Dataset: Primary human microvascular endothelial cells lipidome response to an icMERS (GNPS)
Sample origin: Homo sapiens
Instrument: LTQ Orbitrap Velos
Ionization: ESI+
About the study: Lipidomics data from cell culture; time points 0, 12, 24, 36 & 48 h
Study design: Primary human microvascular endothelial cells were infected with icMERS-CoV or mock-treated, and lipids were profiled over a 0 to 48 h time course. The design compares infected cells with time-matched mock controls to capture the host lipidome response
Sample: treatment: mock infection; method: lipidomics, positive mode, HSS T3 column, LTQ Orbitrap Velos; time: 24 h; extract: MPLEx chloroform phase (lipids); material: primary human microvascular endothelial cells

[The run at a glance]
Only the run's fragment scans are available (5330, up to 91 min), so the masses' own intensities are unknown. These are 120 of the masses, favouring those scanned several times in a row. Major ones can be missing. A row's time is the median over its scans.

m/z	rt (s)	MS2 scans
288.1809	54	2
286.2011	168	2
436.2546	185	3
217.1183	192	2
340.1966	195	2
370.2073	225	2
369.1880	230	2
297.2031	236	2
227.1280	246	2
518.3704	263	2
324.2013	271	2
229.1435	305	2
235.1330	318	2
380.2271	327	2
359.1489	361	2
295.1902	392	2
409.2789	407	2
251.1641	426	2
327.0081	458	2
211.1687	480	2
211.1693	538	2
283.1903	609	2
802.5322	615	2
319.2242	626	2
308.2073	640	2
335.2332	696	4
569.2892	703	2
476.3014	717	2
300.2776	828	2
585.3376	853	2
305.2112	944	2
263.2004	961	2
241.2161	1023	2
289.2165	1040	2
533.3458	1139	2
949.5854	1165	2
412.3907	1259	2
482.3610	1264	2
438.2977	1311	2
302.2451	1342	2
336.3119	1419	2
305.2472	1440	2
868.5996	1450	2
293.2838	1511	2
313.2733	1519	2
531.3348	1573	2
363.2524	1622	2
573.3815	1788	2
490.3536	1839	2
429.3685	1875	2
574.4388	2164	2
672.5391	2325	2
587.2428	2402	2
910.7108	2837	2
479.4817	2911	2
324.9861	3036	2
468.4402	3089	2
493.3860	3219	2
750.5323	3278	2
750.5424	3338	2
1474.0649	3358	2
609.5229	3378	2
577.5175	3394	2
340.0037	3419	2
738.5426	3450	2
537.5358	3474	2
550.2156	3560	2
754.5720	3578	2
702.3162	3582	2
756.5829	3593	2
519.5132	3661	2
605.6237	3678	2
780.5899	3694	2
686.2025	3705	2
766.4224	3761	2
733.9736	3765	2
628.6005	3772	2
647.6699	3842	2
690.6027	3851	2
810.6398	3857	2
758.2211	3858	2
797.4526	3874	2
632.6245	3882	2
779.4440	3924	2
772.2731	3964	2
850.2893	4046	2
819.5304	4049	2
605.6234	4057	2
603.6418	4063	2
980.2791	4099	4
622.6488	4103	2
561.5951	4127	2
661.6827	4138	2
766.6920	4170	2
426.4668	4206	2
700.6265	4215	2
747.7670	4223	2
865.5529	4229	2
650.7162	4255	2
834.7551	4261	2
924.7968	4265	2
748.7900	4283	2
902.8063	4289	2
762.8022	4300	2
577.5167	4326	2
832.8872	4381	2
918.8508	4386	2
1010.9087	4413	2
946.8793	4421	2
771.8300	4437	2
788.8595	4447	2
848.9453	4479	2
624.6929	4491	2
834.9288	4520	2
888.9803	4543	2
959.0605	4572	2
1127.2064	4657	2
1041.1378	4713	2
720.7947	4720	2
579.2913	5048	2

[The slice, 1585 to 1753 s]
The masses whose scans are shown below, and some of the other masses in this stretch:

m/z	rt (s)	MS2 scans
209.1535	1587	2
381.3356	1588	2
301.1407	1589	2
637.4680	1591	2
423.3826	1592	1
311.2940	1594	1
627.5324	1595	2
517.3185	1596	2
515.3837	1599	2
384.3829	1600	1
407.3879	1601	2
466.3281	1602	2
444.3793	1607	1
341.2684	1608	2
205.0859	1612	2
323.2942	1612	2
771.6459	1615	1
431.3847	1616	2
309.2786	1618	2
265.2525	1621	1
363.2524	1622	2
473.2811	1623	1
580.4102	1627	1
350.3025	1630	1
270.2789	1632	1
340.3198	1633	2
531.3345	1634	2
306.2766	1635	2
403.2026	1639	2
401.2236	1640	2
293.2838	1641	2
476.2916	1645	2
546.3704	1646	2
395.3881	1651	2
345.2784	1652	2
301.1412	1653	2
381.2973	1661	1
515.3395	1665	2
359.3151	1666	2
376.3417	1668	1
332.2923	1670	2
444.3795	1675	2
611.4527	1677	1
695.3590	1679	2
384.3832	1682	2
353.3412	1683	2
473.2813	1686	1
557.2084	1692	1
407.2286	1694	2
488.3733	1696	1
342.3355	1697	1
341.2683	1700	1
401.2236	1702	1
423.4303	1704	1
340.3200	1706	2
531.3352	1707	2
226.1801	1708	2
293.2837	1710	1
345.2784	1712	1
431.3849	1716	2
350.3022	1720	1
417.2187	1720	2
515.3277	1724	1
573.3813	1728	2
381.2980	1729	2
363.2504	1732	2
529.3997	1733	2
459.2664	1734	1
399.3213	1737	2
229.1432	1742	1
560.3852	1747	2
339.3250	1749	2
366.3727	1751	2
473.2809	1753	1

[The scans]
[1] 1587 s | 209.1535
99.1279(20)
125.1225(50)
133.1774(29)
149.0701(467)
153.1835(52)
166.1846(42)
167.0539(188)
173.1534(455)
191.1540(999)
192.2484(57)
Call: Ion formula C13H21O2+; adduct and structure open. A better scan would help confirm this. Some main peaks are unassigned, so the spectrum may be mixed.

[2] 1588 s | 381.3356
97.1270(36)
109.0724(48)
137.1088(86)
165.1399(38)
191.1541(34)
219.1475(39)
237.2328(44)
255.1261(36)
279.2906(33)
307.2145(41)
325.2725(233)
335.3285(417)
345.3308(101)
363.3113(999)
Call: Ion formula C24H45O3+; adduct and structure open. A better scan would help confirm this. Some main peaks are unassigned, so the spectrum may be mixed.

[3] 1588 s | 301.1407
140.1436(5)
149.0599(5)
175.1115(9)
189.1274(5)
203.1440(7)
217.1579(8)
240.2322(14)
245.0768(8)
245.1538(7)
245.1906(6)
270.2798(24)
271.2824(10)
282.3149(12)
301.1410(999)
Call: Ion formula probably C16H22NaO4+. The call may need more than this one scan.

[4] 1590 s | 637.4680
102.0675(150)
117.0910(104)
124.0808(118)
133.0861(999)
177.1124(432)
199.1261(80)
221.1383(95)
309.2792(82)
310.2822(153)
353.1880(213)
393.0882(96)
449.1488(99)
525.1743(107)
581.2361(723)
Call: Fragments with one fitting formula: 133.0861 C6H13O3+, 117.0910 C6H13O2+. Often a marker: 133.0861 (polyethylene glycol unit); isomers are possible.

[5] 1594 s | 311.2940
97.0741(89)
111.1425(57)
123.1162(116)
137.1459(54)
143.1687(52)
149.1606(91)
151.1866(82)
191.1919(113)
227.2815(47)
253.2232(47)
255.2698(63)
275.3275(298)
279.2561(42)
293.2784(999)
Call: Ion C20H39O2+, likely [M+H]+ of C20H38O2; structure open. Some main peaks are unassigned, so the spectrum may be mixed.

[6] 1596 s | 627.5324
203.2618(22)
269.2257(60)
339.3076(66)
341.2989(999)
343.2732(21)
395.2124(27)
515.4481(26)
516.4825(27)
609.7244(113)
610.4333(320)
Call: Ion formula C41H71O4+; adduct and structure open. A better scan would help confirm this. Some main peaks are unassigned, so the spectrum may be mixed.

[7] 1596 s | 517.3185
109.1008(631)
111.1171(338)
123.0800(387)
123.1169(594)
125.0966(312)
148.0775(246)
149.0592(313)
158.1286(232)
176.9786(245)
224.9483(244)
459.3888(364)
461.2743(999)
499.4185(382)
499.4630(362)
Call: Fragments with one fitting formula: 158.1286 C7H16N3O+, 125.0966 C8H13O+, 123.1169 C9H15+, 111.1171 C8H15+, 109.1008 C8H13+.

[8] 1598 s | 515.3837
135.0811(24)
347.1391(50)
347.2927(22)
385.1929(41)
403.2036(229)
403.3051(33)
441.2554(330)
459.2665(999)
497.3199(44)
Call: Ion formula probably C31H51N2O4+. A better scan would help confirm this. Some main peaks are unassigned, so the spectrum may be mixed.

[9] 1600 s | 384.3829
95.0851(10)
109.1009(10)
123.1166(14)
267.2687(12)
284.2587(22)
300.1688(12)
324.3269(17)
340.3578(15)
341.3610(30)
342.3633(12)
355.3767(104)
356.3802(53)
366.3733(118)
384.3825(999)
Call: Ion formula probably C24H50NO2+.

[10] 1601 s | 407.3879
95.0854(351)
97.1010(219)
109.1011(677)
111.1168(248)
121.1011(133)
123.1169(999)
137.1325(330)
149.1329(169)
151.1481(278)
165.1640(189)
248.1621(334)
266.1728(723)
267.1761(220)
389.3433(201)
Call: Probably FA 27:2, C27H50O2, as [M+H]+. Estimated probability 0.75.
Peak assignments: 95.0854 C7H11+ | 97.1010 C7H13+ | 109.1011 C8H13+ | 111.1168 C8H15+ | 121.1011 C9H13+ | 123.1169 C9H15+ | 137.1325 C10H17+ | 149.1329 C11H17+ | 151.1481 C11H19+ | 165.1640 C12H21+

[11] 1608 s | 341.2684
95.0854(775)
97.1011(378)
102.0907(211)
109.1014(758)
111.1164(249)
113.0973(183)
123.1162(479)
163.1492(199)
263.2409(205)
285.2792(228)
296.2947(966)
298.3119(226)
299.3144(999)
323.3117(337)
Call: Ion formula probably C20H37O4+. Another ion of the same compound would help confirm this.

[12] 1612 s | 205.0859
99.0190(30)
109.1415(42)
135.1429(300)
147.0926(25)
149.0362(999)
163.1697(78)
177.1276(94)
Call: Ion formula probably C12H13O3+. A better scan would help confirm this. Some main peaks are unassigned, so the spectrum may be mixed.

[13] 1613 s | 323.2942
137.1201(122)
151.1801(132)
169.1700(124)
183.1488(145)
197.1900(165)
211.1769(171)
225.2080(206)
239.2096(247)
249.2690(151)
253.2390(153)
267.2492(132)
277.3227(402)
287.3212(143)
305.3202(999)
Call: Ion formula C21H39O2+; adduct and structure open. A better scan would help confirm this. Some main peaks are unassigned, so the spectrum may be mixed.

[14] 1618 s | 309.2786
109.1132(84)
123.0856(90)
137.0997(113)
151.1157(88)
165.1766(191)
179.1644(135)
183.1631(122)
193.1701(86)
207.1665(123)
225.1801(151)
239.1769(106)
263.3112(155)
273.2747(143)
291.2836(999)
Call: Ion formula probably C20H37O2+. Some main peaks are unassigned, so the spectrum may be mixed.

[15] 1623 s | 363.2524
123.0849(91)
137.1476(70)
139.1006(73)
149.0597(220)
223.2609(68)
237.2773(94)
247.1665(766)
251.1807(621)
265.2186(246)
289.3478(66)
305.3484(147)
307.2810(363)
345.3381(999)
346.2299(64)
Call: Ion formula probably C22H35O4+. Some main peaks are unassigned, so the spectrum may be mixed.

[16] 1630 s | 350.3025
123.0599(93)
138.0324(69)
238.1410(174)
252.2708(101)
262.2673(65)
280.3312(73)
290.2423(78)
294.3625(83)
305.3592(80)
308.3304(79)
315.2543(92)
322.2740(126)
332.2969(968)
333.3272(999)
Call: Ion formula probably C20H41NNaO2+. Another ion of the same compound would help confirm this.

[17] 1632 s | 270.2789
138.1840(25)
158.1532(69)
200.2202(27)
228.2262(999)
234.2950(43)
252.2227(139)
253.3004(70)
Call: Ion formula probably C17H36NO+. Some main peaks are unassigned, so the spectrum may be mixed.

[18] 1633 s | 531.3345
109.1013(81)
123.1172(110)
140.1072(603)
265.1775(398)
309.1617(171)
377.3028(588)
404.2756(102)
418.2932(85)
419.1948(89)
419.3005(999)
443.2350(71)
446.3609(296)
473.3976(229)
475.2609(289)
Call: Fragments with one fitting formula: 140.1072 C8H14NO+, 123.1172 C9H15+, 109.1013 C8H13+.

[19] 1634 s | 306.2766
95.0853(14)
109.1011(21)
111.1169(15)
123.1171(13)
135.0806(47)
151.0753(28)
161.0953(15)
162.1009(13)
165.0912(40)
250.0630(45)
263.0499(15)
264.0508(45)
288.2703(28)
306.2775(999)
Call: Fragments with one fitting formula: 111.1169 C8H15+, 95.0853 C7H11+.

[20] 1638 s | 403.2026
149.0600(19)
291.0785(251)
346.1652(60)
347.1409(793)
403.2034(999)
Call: Ion formula probably C23H32O4P+. Estimated probability 0.67.
Structure candidates for C23H31O4P [M+H]+, most likely first: Cc1cc2c(c(C(C)(C)C)c1)OP(=O)(O)Oc1c(cc(C)cc1C(C)(C)C)C2: 0.46 | none of these: 0.54
Peak assignments: 291.0785 C15H16O4P+ | 347.1409 C19H24O4P+ (C4H8 lost) | 403.2034 precursor

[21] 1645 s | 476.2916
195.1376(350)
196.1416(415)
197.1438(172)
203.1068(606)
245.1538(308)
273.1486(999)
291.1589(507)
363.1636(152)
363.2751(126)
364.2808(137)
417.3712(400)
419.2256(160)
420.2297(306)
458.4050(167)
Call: Mass differences fit C4H8 to 420.2297.

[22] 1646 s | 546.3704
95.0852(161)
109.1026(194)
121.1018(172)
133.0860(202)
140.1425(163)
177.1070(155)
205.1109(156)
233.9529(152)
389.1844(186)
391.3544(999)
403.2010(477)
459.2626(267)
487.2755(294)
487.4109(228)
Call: Fragments with one fitting formula: 133.0860 C6H13O3+, 121.1018 C9H13+, 95.0852 C7H11+. Often a marker: 133.0860 (polyethylene glycol unit); isomers are possible.

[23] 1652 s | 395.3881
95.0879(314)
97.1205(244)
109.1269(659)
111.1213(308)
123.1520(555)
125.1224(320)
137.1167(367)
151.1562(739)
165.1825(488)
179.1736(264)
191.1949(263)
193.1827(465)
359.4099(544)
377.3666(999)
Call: Ion formula C26H51O2+; adduct and structure open. A better scan would help confirm this. Some main peaks are unassigned, so the spectrum may be mixed.

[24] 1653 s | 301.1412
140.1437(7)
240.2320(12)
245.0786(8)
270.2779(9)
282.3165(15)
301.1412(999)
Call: Ion formula probably C16H22NaO4+.

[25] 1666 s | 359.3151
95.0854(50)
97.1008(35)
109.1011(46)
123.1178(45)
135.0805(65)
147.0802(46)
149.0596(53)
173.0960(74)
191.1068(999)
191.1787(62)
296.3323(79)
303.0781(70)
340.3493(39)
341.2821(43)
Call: Ion formula probably C21H43O4+. Another ion of the same compound would help confirm this.

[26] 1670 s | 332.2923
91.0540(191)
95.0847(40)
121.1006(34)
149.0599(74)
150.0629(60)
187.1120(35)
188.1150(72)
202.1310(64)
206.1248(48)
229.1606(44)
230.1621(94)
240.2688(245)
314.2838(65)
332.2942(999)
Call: Ion formula probably C22H38NO+. Estimated probability 0.69.
Peak assignments: 91.0540 C7H7+ | 95.0847 C7H11+ | 121.1006 C9H13+ | 240.2688 C16H34N+ (C6H4O lost) | 314.2838 C22H36N+ (H2O lost) | 332.2942 precursor

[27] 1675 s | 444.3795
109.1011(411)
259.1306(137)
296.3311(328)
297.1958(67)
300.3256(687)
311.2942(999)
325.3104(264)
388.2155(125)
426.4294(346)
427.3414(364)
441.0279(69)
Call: Tentative formulas, best first: C24H50N3O4+, score 0.78. Top candidate: [M+H]+ of C24H49N3O4. Under C24H50N3O4+: fragment formulas: 325.3104 C21H41O2+, 311.2942 C20H39O2+, 300.3256 C19H42NO+, 296.3311 C20H42N+, 109.1011 C8H13+.

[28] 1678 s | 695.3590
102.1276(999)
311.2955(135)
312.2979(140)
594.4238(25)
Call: Tentative formulas, best first: C31H55N2O15+, score 0.09. Fragments with one fitting formula: 102.1276 C6H16N+.

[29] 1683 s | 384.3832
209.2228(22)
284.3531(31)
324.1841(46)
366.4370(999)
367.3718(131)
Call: Ion formula C24H50NO2+; adduct and structure open. Some main peaks are unassigned, so the spectrum may be mixed.

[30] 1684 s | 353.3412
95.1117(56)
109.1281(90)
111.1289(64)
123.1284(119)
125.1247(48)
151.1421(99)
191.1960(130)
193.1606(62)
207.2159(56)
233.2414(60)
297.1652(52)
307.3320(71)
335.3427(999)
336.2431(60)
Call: Ion formula C23H45O2+; adduct and structure open. A better scan would help confirm this. Some main peaks are unassigned, so the spectrum may be mixed.

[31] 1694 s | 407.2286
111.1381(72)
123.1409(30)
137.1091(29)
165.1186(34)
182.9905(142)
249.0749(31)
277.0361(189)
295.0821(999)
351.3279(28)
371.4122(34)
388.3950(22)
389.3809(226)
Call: Ion formula probably C20H39O4S2+. A better scan would help confirm this. Some main peaks are unassigned, so the spectrum may be mixed.

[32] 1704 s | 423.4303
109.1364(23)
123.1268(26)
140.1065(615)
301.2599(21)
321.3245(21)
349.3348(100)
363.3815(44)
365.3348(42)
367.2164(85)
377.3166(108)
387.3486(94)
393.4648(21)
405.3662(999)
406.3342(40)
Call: Ion formula C27H55N2O+; adduct and structure open. A better scan would help confirm this. Some main peaks are unassigned, so the spectrum may be mixed.

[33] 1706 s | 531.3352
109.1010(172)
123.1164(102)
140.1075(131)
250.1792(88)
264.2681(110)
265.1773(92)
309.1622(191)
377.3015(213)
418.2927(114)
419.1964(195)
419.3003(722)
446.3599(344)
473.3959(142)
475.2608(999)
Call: Fragments with one fitting formula: 140.1075 C8H14NO+, 123.1164 C9H15+, 109.1010 C8H13+.

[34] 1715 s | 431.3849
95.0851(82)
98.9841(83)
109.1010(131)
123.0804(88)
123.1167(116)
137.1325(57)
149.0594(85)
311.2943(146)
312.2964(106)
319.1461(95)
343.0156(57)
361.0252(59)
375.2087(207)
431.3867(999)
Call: Fragments with one fitting formula: 137.1325 C10H17+, 123.1167 C9H15+, 123.0804 C8H11O+, 109.1010 C8H13+, 95.0851 C7H11+.

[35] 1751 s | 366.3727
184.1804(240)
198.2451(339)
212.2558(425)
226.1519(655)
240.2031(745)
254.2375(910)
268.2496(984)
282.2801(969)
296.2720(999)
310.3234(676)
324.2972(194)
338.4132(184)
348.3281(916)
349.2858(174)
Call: Ion formula C24H48NO+; adduct and structure open. A better scan would help confirm this. Some main peaks are unassigned, so the spectrum may be mixed.

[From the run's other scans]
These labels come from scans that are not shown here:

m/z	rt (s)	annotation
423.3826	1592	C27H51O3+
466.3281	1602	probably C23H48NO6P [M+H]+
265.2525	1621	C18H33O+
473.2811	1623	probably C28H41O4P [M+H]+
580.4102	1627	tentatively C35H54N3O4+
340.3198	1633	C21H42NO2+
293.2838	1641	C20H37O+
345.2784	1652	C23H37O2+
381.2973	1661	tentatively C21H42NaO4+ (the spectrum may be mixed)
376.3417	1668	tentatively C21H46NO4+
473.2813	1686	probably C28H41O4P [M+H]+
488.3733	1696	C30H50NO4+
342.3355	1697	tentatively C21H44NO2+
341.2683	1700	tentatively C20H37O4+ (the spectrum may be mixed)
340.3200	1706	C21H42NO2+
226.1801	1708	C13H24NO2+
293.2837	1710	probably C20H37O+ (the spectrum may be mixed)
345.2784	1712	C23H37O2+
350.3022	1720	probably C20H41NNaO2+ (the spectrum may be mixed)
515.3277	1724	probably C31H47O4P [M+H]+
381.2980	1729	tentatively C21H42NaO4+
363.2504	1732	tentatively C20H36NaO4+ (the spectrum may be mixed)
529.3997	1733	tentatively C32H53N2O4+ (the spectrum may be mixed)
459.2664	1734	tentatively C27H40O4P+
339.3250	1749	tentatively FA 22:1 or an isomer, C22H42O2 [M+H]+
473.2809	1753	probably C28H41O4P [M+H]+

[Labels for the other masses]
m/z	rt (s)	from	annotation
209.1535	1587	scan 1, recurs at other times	probably C13H21O2+ (the spectrum may be mixed) (perhaps background, or a peak's tail)
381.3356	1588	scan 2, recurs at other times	probably C24H45O3+ (the spectrum may be mixed) (perhaps background, or a peak's tail)
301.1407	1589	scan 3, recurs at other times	tentatively C16H22NaO4+ (perhaps background, or a peak's tail)
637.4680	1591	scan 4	no label
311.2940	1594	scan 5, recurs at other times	probably C20H38O2 [M+H]+ (the spectrum may be mixed) (perhaps background, or a peak's tail)
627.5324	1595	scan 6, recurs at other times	probably C41H71O4+ (the spectrum may be mixed) (perhaps background, or a peak's tail)
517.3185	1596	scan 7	no label
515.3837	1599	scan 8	tentatively C31H51N2O4+ (the spectrum may be mixed)
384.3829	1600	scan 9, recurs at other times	tentatively C24H50NO2+ (perhaps background, or a peak's tail)
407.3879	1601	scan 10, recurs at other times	likely FA 27:2, C27H50O2 [M+H]+ (perhaps background, or a peak's tail)
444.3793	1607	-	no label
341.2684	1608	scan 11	tentatively C20H37O4+
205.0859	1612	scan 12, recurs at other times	tentatively C12H13O3+ (the spectrum may be mixed) (perhaps background, or a peak's tail)
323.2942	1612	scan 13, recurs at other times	probably C21H39O2+ (the spectrum may be mixed) (perhaps background, or a peak's tail)
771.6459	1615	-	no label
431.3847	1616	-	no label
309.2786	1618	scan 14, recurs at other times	tentatively C20H37O2+ (the spectrum may be mixed) (perhaps background, or a peak's tail)
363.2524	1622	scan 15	tentatively C22H35O4+ (the spectrum may be mixed)
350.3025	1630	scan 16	tentatively C20H41NNaO2+
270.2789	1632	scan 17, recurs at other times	tentatively C17H36NO+ (the spectrum may be mixed) (perhaps background, or a peak's tail)
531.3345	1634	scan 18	no label
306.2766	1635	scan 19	no label
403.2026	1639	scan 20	tentatively C23H32O4P+
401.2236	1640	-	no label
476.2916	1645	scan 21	no label
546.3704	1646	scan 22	no label
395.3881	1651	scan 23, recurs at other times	probably C26H51O2+ (the spectrum may be mixed) (perhaps background, or a peak's tail)
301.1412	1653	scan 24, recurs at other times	tentatively C16H22NaO4+ (perhaps background, or a peak's tail)
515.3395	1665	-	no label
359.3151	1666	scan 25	tentatively C21H43O4+
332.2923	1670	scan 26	tentatively C22H38NO+
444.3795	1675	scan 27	no label
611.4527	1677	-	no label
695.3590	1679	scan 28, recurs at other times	no label (perhaps background, or a peak's tail)
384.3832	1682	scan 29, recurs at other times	probably C24H50NO2+ (the spectrum may be mixed) (perhaps background, or a peak's tail)
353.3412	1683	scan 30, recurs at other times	probably C23H45O2+ (the spectrum may be mixed) (perhaps background, or a peak's tail)
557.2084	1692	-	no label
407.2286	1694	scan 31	tentatively C20H39O4S2+ (the spectrum may be mixed)
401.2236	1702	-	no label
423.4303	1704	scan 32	probably C27H55N2O+ (the spectrum may be mixed)
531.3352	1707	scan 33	no label
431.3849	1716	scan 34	no label
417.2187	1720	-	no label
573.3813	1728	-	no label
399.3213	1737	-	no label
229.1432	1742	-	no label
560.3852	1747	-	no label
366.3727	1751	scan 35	probably C24H48NO+ (the spectrum may be mixed)